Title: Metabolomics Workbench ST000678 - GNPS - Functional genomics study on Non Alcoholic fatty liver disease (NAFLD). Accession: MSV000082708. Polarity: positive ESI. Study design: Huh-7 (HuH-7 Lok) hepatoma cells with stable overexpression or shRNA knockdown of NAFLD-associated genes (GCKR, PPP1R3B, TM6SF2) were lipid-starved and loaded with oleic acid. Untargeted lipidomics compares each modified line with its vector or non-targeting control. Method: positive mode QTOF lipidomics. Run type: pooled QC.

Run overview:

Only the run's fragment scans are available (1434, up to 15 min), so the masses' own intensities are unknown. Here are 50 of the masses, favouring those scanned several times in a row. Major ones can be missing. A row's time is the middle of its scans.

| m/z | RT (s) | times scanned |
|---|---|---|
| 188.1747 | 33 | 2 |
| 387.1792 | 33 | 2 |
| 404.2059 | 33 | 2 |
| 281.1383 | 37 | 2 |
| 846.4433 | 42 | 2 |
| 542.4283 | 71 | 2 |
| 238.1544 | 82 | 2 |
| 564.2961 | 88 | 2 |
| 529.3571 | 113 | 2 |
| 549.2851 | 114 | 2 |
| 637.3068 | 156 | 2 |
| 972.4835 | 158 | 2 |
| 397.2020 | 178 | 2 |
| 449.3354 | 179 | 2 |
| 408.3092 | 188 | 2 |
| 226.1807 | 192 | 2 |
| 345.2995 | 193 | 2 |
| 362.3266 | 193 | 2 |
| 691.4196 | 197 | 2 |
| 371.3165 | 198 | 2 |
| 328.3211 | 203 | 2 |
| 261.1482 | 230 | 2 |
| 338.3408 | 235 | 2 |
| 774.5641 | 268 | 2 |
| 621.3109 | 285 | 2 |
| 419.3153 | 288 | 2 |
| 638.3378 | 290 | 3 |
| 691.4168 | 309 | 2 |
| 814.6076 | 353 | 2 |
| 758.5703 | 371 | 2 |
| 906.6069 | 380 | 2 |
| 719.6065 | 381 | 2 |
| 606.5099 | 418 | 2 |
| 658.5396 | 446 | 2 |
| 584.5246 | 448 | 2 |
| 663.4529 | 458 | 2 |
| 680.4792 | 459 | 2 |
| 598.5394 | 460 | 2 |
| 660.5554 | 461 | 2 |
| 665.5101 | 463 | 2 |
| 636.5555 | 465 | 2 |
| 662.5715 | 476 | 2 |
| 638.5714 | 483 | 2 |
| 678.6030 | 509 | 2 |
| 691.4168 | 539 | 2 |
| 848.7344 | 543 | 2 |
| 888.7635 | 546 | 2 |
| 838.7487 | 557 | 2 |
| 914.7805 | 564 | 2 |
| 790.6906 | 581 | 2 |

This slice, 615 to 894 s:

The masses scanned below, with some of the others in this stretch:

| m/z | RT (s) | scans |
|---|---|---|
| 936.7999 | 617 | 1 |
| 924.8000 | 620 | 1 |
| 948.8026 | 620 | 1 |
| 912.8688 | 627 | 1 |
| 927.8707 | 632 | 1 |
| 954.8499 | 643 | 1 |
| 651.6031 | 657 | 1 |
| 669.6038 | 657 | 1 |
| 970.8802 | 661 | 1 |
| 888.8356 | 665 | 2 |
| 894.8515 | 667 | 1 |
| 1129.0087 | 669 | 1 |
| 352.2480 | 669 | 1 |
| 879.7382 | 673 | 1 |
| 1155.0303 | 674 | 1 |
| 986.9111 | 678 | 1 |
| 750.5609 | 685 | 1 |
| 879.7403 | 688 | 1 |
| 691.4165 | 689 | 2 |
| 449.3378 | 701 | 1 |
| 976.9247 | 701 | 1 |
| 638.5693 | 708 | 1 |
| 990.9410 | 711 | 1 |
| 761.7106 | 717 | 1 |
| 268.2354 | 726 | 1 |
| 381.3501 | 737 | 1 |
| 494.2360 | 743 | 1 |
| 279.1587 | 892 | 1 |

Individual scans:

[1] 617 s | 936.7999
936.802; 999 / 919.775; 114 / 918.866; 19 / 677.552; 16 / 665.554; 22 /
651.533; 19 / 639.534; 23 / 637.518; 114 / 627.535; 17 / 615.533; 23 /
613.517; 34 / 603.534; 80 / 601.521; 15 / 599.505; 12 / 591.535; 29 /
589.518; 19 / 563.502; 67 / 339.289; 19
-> [M+NH4]+ of TG 57:7, C60H102O6 (rule-based lipid annotation).
Peak formulas, by exact mass: 339.289: C21H39O3+; 563.502: C36H67O4+; 589.518: C38H69O4+; 591.535: C38H71O4+; 599.505: C39H67O4+; 603.534: C39H71O4+; 613.517: C40H69O4+; 615.533: C40H71O4+; 627.535: C41H71O4+; 637.518: C42H69O4+; 639.534: C42H71O4+; 651.533: C43H71O4+; 677.552: C45H73O4+; 919.775: C60H103O6+; 936.802: precursor

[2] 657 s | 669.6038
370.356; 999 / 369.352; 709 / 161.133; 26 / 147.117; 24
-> Formula candidates: C42H77N4O2+, score 0.15.

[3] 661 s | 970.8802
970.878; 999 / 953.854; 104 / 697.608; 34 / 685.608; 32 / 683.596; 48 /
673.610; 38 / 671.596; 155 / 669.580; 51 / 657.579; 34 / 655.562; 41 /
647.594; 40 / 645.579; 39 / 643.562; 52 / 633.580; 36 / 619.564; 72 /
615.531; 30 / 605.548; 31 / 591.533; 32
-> Level 3: TG 59:4 | C62H112O6 | [M+NH4]+.
Peak formulas, by exact mass: 591.533: C38H71O4+; 605.548: C39H73O4+; 615.531: C40H71O4+; 619.564: C40H75O4+; 633.580: C41H77O4+; 645.579: C42H77O4+; 647.594: C42H79O4+; 655.562: C43H75O4+; 657.579: C43H77O4+; 669.580: C44H77O4+; 671.596: C44H79O4+; 673.610: C44H81O4+; 683.596: C45H79O4+; 697.608: C46H81O4+; 953.854: C62H113O6+; 970.878: precursor

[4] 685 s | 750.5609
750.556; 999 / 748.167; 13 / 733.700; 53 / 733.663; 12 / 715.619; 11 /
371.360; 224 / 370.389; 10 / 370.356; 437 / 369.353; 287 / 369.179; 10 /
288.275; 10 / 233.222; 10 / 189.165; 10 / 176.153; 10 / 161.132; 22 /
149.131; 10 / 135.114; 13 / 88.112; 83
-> By mass alone: 161.132 C12H17+, 88.112 C5H14N+.

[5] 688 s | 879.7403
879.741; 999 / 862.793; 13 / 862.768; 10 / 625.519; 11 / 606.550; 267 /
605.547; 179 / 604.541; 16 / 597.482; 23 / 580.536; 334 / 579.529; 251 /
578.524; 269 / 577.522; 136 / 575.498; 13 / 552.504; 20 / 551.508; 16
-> Tentative composition C55H100NaO6+. This spectrum alone may not be enough to confirm it.

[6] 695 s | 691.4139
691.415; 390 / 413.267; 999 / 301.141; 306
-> Tentative composition C40H60NaO8+. (p = 0.68).
Peak formulas, by exact mass: 301.141: C16H22NaO4+; 691.415: precursor

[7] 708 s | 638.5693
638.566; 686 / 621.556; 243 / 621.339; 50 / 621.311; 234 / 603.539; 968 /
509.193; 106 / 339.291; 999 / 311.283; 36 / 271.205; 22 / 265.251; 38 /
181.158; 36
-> Precursor ion composition C39H76NO5+; no structure assigned.
Peak formulas, by exact mass: 339.291: C24H37N+•; 638.566: precursor

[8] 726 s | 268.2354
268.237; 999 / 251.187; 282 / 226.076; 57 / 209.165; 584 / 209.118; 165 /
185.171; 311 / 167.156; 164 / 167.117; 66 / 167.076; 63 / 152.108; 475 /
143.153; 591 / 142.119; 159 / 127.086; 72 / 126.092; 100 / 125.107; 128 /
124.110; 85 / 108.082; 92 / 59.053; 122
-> By mass alone: 143.153 C8H19N2+.

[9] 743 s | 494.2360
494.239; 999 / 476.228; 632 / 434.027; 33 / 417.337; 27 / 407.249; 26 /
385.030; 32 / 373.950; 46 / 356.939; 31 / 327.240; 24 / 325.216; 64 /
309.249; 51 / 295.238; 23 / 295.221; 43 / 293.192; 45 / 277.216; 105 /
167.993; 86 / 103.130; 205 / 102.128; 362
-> Tentative composition C26H40NO4S2+. (p = 0.66).
Peak formulas, by exact mass: 102.128: C6H16N+; 167.993: C7H6NS2+; 277.216: C18H29O2+; 293.192: C18H29OS+; 325.216: C22H29O2+; 476.228: C26H38NO3S2+; 494.239: precursor

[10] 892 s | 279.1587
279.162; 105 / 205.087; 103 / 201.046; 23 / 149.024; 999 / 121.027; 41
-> [M+H]+ of C16H22O4; a weak lead is Dibutyl phthalate, CCCCOC(=O)c1ccccc1C(=O)OCCCC or something close to it. (p = 0.52). Class: Benzene and substituted derivatives.
Peak formulas, by exact mass: 149.024: C8H5O3+; 205.087: C12H13O3+; 279.162: precursor
Candidates for C16H22O4 [M+H]+, with the chance of each: 0.41 Dibutyl phthalate, CCCCOC(=O)c1ccccc1C(=O)OCCCC; 0.09 Diisobutyl phthalate, CC(C)COC(=O)c1ccccc1C(=O)OCC(C)C; 0.08 Octyl hydrogen phthalate, CCCCCCCCOC(=O)c1ccccc1C(=O)O; 0.05 Butyl isobutyl phthalate, CCCCOC(=O)c1ccccc1C(=O)OCC(C)C; 0.37 other

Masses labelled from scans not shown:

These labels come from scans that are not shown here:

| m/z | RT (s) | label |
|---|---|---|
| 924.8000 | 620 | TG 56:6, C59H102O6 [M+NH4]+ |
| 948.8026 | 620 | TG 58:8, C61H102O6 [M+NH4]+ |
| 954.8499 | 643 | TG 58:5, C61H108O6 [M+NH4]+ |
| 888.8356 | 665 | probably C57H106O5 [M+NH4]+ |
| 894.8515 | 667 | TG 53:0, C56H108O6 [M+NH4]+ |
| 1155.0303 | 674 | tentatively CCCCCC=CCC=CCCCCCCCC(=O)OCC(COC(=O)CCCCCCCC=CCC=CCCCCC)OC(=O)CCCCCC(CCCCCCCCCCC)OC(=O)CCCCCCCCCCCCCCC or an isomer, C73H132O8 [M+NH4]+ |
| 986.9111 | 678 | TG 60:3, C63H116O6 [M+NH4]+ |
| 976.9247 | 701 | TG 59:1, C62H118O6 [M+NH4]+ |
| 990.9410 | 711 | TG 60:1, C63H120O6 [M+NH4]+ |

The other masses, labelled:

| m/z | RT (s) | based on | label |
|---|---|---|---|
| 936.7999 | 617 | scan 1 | TG 57:7, C60H102O6 [M+NH4]+ |
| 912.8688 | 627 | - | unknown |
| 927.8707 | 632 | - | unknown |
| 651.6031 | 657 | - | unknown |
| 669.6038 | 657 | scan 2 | unknown |
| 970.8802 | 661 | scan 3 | TG 59:4, C62H112O6 [M+NH4]+ |
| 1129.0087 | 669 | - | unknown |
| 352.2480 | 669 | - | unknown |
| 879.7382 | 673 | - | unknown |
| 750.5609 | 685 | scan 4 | unknown |
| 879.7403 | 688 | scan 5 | tentatively C55H100NaO6+ |
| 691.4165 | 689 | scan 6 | tentatively C40H60NaO8+ |
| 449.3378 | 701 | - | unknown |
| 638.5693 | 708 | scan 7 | C39H76NO5+ |
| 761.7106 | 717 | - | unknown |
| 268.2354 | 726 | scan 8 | unknown |
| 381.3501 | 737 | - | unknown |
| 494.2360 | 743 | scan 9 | tentatively C26H40NO4S2+ |
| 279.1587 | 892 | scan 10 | tentatively Dibutyl phthalate or an isomer, C16H22O4 [M+H]+, usually a lab contaminant |